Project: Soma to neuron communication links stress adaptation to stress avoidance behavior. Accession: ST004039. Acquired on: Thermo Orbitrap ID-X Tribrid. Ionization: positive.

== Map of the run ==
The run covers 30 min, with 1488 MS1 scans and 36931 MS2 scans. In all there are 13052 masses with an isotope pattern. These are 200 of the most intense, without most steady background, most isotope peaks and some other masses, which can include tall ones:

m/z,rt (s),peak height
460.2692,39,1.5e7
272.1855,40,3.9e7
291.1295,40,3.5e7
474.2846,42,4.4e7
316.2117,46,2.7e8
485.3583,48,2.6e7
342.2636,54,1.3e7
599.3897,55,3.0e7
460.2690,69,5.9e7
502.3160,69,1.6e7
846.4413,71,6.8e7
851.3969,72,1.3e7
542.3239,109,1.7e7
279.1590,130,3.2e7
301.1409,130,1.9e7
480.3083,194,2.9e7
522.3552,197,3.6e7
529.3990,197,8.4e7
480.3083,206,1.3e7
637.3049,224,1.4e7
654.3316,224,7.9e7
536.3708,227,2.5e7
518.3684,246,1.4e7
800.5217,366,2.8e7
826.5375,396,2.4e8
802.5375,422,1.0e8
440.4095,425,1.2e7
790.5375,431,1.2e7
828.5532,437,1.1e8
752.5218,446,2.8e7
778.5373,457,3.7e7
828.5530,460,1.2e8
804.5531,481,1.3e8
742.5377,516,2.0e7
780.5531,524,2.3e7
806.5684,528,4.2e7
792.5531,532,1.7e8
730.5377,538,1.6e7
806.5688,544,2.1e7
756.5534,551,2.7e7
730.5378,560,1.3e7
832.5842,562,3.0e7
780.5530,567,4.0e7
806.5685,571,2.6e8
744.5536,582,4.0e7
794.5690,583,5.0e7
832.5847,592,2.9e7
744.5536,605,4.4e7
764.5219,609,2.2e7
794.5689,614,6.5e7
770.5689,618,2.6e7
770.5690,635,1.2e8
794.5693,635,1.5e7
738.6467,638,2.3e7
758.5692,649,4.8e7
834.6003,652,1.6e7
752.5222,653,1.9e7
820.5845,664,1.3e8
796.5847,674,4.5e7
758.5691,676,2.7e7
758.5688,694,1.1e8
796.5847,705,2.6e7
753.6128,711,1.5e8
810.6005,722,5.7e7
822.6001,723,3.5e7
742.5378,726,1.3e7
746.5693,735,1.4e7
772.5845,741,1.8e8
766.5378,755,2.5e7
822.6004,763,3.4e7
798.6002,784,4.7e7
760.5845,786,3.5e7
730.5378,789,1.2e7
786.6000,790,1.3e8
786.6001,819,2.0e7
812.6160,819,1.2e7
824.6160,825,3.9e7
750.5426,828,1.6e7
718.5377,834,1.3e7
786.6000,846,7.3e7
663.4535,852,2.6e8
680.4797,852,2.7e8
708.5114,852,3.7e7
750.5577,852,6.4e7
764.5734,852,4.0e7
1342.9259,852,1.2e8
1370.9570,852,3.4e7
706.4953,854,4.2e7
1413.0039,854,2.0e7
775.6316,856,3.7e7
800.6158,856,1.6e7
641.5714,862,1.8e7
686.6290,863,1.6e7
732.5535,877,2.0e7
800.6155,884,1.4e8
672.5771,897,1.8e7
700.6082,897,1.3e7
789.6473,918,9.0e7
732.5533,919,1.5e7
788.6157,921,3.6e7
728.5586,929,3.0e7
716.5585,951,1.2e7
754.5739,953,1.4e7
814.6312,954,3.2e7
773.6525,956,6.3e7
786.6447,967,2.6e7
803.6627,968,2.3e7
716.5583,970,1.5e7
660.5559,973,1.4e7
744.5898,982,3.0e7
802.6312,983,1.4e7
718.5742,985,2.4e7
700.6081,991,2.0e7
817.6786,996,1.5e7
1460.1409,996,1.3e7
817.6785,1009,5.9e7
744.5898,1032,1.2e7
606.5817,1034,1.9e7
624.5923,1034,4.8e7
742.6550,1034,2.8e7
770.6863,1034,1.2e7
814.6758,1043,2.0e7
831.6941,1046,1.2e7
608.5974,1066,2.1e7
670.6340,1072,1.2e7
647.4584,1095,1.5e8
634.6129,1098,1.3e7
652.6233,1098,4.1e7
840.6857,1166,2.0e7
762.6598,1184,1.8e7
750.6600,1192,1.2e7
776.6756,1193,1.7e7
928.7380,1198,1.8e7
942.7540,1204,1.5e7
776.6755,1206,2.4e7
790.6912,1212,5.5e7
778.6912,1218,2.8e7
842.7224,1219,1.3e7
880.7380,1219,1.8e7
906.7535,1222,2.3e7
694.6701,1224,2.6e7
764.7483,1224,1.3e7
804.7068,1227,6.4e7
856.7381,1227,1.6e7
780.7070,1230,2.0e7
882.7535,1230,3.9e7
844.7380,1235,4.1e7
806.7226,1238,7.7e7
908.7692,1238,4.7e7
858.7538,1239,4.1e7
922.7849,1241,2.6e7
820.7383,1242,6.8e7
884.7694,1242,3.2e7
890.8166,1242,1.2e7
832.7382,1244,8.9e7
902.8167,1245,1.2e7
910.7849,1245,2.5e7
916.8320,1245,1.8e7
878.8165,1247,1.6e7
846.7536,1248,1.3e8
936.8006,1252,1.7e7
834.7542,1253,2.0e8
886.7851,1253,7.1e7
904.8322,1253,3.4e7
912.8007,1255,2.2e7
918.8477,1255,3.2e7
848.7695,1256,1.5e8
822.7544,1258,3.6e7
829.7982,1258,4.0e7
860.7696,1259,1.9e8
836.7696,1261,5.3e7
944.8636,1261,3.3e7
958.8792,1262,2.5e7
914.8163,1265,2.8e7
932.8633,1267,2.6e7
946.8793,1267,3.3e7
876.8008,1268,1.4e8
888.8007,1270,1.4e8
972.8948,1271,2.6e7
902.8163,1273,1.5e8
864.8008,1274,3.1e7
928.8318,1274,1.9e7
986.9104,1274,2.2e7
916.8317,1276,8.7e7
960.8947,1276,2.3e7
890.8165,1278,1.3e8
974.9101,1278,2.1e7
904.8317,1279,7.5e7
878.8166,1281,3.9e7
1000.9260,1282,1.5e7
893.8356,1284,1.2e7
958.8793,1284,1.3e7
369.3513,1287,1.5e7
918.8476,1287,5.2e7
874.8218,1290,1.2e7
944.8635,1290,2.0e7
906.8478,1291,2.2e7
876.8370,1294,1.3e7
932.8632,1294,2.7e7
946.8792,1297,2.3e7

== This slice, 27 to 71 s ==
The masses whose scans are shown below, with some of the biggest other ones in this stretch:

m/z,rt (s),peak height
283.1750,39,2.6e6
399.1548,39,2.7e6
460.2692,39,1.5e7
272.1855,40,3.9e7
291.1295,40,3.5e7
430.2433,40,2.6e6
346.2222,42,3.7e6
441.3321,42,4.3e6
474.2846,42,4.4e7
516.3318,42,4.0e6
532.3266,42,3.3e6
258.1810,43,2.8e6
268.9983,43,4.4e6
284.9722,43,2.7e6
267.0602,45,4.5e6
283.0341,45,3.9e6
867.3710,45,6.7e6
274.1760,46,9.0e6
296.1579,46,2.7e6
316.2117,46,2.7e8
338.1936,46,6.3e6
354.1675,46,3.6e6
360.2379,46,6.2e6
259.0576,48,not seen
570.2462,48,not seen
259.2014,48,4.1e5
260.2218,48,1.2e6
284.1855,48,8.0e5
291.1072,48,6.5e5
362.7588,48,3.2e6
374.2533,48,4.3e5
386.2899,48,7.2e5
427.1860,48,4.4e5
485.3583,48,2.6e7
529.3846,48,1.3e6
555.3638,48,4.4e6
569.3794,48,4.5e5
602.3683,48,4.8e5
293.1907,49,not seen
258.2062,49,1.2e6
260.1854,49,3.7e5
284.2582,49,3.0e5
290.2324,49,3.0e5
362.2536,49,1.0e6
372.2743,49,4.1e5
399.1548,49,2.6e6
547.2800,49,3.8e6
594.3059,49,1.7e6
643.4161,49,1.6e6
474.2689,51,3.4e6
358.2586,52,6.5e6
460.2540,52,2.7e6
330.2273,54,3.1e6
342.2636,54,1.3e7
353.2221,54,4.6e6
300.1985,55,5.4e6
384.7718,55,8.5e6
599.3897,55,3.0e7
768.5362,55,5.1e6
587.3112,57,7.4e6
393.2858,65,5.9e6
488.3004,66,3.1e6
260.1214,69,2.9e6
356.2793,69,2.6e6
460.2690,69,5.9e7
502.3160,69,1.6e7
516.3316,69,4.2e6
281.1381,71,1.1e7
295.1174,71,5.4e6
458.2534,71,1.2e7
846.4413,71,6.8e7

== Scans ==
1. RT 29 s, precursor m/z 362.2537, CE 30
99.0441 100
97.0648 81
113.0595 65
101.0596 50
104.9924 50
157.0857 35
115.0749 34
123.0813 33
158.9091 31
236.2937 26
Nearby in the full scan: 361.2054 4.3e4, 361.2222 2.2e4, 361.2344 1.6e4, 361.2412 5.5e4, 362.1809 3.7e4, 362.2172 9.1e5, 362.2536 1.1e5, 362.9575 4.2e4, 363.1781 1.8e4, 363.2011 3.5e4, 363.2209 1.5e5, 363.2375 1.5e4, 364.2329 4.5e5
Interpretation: Ion formula C18H36NO6+; adduct and structure open.
Peak formulas, by exact mass: 97.0648 C6H9O+; 99.0441 C5H7O2+; 101.0596 C5H9O2+; 113.0595 C6H9O2+; 115.0749 C6H11O2+; 157.0857 C8H13O3+

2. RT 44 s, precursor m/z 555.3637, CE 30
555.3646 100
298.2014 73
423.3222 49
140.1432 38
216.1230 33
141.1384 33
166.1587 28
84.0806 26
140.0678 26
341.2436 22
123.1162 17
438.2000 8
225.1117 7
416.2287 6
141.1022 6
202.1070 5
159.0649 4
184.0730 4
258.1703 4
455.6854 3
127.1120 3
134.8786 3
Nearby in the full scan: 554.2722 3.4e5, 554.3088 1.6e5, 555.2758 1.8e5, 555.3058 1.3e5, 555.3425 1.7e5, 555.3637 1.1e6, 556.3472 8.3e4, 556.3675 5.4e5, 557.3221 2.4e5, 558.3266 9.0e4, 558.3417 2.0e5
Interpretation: Likely formula C29H50N2O8 ([M+H]+, ion C29H51N2O8+). A better scan would help confirm this.
Peak formulas, by exact mass: 84.0806 C5H10N+; 123.1162 C9H15+; 140.1432 C9H18N+; 141.1022 C7H13N2O+; 141.1384 C8H17N2+; 159.0649 C7H11O4+; 166.1587 C11H20N+; 202.1070 C9H16NO4+; 216.1230 C10H18NO4+; 225.1117 C12H17O4+; 258.1703 C13H24NO4+; 298.2014 C16H28NO4+; 341.2436 C18H33N2O4+; 555.3646 C29H51N2O8+ precursor

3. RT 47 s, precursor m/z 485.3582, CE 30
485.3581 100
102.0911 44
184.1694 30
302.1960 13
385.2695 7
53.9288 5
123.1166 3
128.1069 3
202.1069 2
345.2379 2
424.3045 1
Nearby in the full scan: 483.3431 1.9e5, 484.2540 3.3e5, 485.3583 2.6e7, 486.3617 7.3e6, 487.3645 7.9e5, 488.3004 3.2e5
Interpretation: Ion formula C26H49N2O6+; adduct and structure open. Likely class: Piperidines.
Peak formulas, by exact mass: 102.0911 C5H12NO+; 123.1166 C9H15+; 128.1069 C7H14NO+; 184.1694 C11H22NO+; 302.1960 C15H28NO5+; 385.2695 C20H37N2O5+; 485.3581 C26H49N2O6+ precursor

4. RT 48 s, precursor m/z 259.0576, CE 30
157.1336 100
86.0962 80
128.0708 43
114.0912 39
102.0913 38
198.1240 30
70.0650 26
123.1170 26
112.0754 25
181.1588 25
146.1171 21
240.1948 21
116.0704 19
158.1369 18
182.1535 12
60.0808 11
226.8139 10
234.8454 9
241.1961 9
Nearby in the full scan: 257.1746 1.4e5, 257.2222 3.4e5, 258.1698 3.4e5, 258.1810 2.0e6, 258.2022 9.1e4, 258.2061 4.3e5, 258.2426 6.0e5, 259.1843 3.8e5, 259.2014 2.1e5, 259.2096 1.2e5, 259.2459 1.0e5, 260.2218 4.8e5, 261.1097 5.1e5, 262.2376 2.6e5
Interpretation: By mass alone: 116.0704 C5H10NO2+, 114.0912 C6H12NO+, 112.0754 C6H10NO+, 102.0913 C5H12NO+, 70.0650 C4H8N+, 60.0808 C3H10N+.

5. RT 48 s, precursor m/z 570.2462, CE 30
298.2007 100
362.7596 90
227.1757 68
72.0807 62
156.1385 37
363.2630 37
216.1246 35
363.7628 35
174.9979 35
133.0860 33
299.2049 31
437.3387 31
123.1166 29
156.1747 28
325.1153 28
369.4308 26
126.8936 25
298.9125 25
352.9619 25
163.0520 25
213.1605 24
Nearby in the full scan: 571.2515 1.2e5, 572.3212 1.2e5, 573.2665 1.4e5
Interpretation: By mass alone: 156.1747 C10H22N+, 133.0860 C6H13O3+, 123.1166 C9H15+, 72.0807 C4H10N+.

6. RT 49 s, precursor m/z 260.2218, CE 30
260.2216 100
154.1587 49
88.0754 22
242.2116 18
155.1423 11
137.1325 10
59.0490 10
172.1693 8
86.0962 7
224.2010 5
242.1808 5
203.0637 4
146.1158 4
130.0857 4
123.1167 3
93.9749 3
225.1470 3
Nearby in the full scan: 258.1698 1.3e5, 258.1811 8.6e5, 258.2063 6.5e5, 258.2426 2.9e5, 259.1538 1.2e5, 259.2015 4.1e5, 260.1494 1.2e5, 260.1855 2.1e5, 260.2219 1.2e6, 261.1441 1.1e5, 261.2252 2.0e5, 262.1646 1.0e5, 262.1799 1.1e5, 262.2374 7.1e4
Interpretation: Likely formula C14H29NO3 ([M+H]+, ion C14H30NO3+).
Peak formulas, by exact mass: 59.0490 C3H7O+; 86.0962 C5H12N+; 88.0754 C4H10NO+; 123.1167 C9H15+; 130.0857 C6H12NO2+; 137.1325 C10H17+; 154.1587 C10H20N+; 155.1423 C10H19O+; 172.1693 C10H22NO+; 224.2010 C14H26NO+; 242.2116 C14H28NO2+; 260.2216 C14H30NO3+ precursor

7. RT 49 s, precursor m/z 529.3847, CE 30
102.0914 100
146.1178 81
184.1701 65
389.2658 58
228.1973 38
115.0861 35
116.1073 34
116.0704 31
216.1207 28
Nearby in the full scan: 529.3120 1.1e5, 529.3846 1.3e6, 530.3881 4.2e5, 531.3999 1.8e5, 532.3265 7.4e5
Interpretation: Ion formula C28H53N2O7+; adduct and structure open. A better scan would help confirm this.
Peak formulas, by exact mass: 102.0914 C5H12NO+; 115.0861 C5H11N2O+; 116.0704 C5H10NO2+; 116.1073 C6H14NO+; 146.1178 C7H16NO2+; 184.1701 C11H22NO+

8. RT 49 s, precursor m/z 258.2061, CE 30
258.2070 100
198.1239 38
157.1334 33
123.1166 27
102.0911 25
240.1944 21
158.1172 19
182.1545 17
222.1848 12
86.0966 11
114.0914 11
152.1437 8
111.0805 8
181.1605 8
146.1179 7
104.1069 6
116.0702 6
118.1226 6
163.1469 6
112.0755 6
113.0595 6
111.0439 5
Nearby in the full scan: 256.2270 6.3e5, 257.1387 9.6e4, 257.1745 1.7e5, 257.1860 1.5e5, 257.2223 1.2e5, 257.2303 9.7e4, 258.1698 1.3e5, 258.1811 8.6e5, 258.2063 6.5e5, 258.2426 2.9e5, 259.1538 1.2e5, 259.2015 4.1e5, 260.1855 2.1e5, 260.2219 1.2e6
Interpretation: Ion formula C14H28NO3+; adduct and structure open.
Peak formulas, by exact mass: 86.0966 C5H12N+; 102.0911 C5H12NO+; 104.1069 C5H14NO+; 111.0439 C6H7O2+; 111.0805 C7H11O+; 112.0755 C6H10NO+; 113.0595 C6H9O2+; 114.0914 C6H12NO+; 116.0702 C5H10NO2+; 118.1226 C6H16NO+; 123.1166 C9H15+; 146.1179 C7H16NO2+; 152.1437 C10H18N+; 158.1172 C8H16NO2+; 163.1469 C12H19+; 182.1545 C11H20NO+; 222.1848 C14H24NO+; 240.1944 C14H26NO2+; 258.2070 C14H28NO3+ precursor

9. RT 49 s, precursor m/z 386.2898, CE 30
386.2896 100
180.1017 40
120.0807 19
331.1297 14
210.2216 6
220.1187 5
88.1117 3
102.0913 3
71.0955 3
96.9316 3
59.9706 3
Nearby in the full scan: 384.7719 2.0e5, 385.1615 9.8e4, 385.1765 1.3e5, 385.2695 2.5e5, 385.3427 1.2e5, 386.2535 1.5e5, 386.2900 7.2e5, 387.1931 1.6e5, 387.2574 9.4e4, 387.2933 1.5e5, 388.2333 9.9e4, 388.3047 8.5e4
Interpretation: Ion formula probably C21H40NO5+.
Peak formulas, by exact mass: 88.1117 C5H14N+; 102.0913 C5H12NO+; 120.0807 C8H10N+; 180.1017 C10H14NO2+; 210.2216 C14H28N+; 386.2896 C21H40NO5+ precursor

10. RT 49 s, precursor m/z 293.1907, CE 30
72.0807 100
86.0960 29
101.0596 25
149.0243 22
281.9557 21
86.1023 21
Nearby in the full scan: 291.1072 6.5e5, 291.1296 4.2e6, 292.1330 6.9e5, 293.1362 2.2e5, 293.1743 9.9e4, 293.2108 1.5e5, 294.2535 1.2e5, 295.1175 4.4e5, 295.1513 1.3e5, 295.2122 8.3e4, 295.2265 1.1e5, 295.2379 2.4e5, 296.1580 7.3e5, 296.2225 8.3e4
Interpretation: By mass alone: 101.0596 C5H9O2+, 86.0960 C5H12N+, 72.0807 C4H10N+.

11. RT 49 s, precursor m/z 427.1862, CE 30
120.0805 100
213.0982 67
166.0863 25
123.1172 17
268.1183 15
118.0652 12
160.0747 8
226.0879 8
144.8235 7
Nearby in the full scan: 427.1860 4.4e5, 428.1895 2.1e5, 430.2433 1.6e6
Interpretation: By mass alone: 166.0863 C9H12NO2+, 120.0805 C8H10N+, 118.0652 C8H8N+.

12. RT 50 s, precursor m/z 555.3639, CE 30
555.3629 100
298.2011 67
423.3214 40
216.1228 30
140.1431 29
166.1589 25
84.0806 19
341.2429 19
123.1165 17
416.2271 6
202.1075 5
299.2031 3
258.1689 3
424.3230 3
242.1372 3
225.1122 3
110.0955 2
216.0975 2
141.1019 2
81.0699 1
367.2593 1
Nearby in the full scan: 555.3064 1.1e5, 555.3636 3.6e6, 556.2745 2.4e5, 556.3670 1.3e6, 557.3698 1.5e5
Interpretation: Likely formula C29H50N2O8 ([M+H]+, ion C29H51N2O8+). A better scan would help confirm this.
Peak formulas, by exact mass: 84.0806 C5H10N+; 123.1165 C9H15+; 140.1431 C9H18N+; 166.1589 C11H20N+; 202.1075 C9H16NO4+; 216.1228 C10H18NO4+; 225.1122 C12H17O4+; 242.1372 C12H20NO4+; 258.1689 C13H24NO4+; 298.2011 C16H28NO4+; 341.2429 C18H33N2O4+; 416.2271 C20H34NO8+; 423.3214 C24H43N2O4+; 555.3629 C29H51N2O8+ precursor

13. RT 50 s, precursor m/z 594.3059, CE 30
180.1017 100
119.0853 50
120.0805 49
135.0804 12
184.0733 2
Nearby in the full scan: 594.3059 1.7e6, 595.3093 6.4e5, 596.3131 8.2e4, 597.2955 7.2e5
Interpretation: Ranked ion formulas (unconfirmed): C34H44NO8+ 0.84. Under C34H44NO8+: fragments: 180.1017 C10H14NO2+, 135.0804 C9H11O+, 120.0805 C8H10N+, 119.0853 C9H11+.

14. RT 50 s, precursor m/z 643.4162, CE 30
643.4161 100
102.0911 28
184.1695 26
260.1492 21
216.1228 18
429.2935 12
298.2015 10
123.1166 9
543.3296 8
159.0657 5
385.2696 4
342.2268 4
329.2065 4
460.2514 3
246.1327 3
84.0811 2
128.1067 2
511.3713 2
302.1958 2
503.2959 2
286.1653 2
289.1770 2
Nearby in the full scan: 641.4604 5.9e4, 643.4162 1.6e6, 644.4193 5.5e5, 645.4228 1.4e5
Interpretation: By mass alone: 128.1067 C7H14NO+, 123.1166 C9H15+, 102.0911 C5H12NO+.

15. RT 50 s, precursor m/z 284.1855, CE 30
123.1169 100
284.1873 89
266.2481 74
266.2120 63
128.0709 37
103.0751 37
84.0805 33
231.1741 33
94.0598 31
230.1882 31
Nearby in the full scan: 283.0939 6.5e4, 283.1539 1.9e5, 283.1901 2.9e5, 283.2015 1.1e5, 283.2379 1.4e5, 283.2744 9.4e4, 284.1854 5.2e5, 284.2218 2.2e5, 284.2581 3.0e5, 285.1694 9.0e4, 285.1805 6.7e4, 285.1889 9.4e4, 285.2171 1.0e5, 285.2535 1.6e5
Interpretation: Ion formula probably C15H26NO4+. A better scan would help confirm this. The spectrum may be mixed.

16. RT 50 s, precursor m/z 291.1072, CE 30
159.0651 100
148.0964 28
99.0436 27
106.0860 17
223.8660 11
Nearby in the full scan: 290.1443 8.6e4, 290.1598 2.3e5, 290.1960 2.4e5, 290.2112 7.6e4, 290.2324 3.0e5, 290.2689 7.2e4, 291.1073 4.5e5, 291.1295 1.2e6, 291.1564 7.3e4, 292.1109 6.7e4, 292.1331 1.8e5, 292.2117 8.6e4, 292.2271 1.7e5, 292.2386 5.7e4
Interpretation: Ion formula C12H19O8+; adduct and structure open. A better scan would help confirm this. The spectrum may be mixed.
Peak formulas, by exact mass: 99.0436 C5H7O2+; 159.0651 C7H11O4+

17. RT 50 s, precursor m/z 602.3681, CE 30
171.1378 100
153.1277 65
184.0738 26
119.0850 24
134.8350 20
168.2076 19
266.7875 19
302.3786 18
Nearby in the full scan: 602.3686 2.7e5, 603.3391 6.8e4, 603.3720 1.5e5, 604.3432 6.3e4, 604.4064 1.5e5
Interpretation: By mass alone: 171.1378 C10H19O2+, 119.0850 C9H11+.

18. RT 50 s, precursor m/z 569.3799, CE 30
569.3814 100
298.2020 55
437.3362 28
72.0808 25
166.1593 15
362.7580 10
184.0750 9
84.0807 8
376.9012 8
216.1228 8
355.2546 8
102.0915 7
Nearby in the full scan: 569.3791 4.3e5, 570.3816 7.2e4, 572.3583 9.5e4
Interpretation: Neutral losses: C5H8O4 to 437.3362. By mass alone: 102.0915 C5H12NO+, 84.0807 C5H10N+, 72.0808 C4H10N+.

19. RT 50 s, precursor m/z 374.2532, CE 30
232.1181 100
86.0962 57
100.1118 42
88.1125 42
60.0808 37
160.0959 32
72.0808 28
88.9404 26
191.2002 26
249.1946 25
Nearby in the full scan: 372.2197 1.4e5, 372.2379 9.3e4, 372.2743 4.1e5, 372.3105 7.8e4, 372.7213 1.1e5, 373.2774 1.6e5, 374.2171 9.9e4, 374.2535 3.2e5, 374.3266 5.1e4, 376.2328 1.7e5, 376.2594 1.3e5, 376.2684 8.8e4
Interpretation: Ion formula probably C19H36NO6+. A better scan would help confirm this.
Chance of each structure for C19H35NO6 [M+H]+: 0.11 Dodecanedioylcarnitine, C[N+](C)(C)C(CCC(=O)[O-])OC(=O)CCCCCCCCCCC(=O)O; 0.89 other
Peak formulas, by exact mass: 60.0808 C3H10N+; 72.0808 C4H10N+; 86.0962 C5H12N+; 88.1125 C5H14N+; 100.1118 C6H14N+; 160.0959 C7H14NO3+; 232.1181 C10H18NO5+

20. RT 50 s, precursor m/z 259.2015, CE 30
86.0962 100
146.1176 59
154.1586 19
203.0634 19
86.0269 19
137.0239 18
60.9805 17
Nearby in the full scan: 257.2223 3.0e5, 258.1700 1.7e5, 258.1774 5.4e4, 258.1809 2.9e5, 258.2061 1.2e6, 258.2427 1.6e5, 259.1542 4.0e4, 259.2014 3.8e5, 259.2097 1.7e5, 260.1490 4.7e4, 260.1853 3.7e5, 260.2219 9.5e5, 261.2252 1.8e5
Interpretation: Likely formula C13H26N2O3 ([M+H]+, ion C13H27N2O3+).
Chance of each structure for C13H26N2O3 [M+H]+: 0.16 Leu-leu-ome, COC(=O)C(CC(C)C)NC(=O)C(N)CC(C)C; 0.84 other
Peak formulas, by exact mass: 86.0962 C5H12N+; 146.1176 C7H16NO2+; 154.1586 C10H20N+

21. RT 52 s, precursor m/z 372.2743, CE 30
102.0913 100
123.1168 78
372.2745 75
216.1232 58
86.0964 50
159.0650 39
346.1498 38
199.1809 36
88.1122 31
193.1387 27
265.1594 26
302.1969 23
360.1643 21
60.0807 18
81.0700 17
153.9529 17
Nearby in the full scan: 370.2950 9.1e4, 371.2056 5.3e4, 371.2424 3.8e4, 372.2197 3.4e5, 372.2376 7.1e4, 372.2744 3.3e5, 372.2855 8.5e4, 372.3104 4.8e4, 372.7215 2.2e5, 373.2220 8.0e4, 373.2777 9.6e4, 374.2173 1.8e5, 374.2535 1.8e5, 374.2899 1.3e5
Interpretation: Ion formula probably C20H38NO5+. The spectrum may be mixed.
Peak formulas, by exact mass: 60.0807 C3H10N+; 81.0700 C6H9+; 86.0964 C5H12N+; 88.1122 C5H14N+; 102.0913 C5H12NO+; 123.1168 C9H15+; 159.0650 C7H11O4+; 216.1232 C10H18NO4+; 372.2745 C20H38NO5+ precursor

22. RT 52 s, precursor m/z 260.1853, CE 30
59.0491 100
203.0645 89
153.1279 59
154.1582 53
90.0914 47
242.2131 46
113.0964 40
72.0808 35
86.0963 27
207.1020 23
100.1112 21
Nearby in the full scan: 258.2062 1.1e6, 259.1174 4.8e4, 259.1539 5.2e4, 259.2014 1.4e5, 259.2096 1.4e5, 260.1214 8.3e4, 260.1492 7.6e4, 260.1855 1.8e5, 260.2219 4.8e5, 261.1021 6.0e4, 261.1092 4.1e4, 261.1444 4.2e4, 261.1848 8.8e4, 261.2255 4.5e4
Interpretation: By mass alone: 154.1582 C10H20N+, 90.0914 C4H12NO+, 86.0963 C5H12N+, 72.0808 C4H10N+, 59.0491 C3H7O+. The spectrum may be mixed.

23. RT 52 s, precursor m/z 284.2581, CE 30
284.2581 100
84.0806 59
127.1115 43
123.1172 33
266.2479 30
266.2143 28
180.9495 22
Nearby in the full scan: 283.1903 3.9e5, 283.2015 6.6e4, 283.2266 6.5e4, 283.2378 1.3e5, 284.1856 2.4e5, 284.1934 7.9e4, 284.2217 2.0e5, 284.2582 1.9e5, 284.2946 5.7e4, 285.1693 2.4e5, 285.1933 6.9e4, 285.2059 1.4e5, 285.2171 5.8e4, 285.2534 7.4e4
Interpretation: Ion formula C17H34NO2+; adduct and structure open.
Chance of each structure for C17H33NO2 [M+H]+: 0.48 (2,2,6,6-tetramethylpiperidin-4-yl) octanoate, CCCCCCCC(=O)OC1CC(C)(C)NC(C)(C)C1; 0.52 other
Peak formulas, by exact mass: 84.0806 C5H10N+; 123.1172 C9H15+; 127.1115 C8H15O+; 266.2479 C17H32NO+; 284.2581 C17H34NO2+ precursor

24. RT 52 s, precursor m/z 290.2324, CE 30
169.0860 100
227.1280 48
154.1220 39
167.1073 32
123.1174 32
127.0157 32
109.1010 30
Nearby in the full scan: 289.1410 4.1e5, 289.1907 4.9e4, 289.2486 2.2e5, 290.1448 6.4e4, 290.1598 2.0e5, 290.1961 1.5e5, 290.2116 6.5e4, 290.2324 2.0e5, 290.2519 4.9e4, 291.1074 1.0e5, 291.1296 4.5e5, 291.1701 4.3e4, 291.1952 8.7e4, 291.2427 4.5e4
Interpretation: Ion formula C15H32NO4+; adduct and structure open. Another ion of the same compound would help confirm this. The spectrum may be mixed.

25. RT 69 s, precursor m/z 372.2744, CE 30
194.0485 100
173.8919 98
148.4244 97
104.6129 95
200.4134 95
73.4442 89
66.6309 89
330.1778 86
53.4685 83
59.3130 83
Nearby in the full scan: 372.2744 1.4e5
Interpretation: Ion formula probably C20H38NO5+. A better scan would help confirm this. Much of the strong signal is not assigned to this ion.

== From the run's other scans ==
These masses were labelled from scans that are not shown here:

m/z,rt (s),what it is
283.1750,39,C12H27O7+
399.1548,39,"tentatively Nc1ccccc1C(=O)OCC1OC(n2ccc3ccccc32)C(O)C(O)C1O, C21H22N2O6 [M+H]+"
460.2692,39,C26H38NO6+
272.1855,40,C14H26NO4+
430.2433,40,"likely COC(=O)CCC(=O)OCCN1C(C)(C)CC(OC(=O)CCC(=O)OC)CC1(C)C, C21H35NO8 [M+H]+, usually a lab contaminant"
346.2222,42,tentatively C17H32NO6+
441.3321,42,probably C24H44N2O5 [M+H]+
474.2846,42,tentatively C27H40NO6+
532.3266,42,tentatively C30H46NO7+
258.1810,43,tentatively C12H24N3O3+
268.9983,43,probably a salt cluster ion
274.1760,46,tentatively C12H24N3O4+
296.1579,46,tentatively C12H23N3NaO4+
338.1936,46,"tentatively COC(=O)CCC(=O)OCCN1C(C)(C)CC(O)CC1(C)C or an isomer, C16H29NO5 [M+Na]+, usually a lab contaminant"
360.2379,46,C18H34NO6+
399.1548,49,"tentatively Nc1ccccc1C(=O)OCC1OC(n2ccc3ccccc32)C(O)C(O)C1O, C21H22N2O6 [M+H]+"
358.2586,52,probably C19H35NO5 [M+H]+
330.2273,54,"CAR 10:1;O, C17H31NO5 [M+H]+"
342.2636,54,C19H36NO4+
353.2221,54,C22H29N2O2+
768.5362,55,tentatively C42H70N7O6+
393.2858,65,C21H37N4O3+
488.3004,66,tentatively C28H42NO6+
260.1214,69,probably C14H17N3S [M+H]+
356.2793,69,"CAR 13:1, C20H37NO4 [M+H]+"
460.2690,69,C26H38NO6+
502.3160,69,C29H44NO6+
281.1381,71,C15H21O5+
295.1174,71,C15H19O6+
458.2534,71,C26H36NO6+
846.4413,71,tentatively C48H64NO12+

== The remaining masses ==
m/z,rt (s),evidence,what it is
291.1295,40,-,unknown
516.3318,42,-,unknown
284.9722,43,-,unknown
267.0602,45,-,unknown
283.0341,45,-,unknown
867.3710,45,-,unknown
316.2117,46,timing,"probably [M+H]+ of the molecule that gives 338.1936 (tentatively COC(=O)CCC(=O)OCCN1C(C)(C)CC(O)CC1(C)C or an isomer), usually a lab contaminant"
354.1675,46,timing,"probably [M+K]+ of the molecule that gives 338.1936 (tentatively COC(=O)CCC(=O)OCCN1C(C)(C)CC(O)CC1(C)C or an isomer), usually a lab contaminant"
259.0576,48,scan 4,unknown
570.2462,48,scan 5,unknown
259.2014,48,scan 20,probably C13H26N2O3 [M+H]+
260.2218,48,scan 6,probably C14H29NO3 [M+H]+
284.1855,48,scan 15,tentatively C15H26NO4+ (the spectrum may be mixed)
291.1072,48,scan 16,probably C12H19O8+ (the spectrum may be mixed)
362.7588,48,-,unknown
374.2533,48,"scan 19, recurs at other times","tentatively C19H36NO6+ (perhaps background, or a peak's tail)"
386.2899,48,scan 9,tentatively C21H40NO5+
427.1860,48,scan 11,unknown
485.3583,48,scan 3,C26H49N2O6+
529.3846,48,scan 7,probably C28H53N2O7+
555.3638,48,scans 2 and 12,probably C29H50N2O8 [M+H]+
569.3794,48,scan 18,unknown
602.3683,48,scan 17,unknown
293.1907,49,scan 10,unknown
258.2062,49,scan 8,C14H28NO3+
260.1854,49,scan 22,unknown
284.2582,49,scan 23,C17H34NO2+
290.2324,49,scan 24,probably C15H32NO4+ (the spectrum may be mixed)
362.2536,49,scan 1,C18H36NO6+
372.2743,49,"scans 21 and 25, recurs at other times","tentatively C20H38NO5+ (the spectrum may be mixed) (perhaps background, or a peak's tail)"
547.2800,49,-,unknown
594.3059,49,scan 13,unknown
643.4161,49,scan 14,unknown
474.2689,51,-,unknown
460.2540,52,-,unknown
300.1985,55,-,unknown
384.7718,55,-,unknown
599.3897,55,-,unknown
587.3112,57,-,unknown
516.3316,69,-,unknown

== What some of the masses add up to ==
- At 46 s, 3 masses probably come from one molecule, tentatively COC(=O)CCC(=O)OCCN1C(C)(C)CC(O)CC1(C)C or an isomer (C16H29NO5), usually a lab contaminant: 338.1936 [M+Na]+, 316.2117 [M+H]+ and 354.1675 [M+K]+.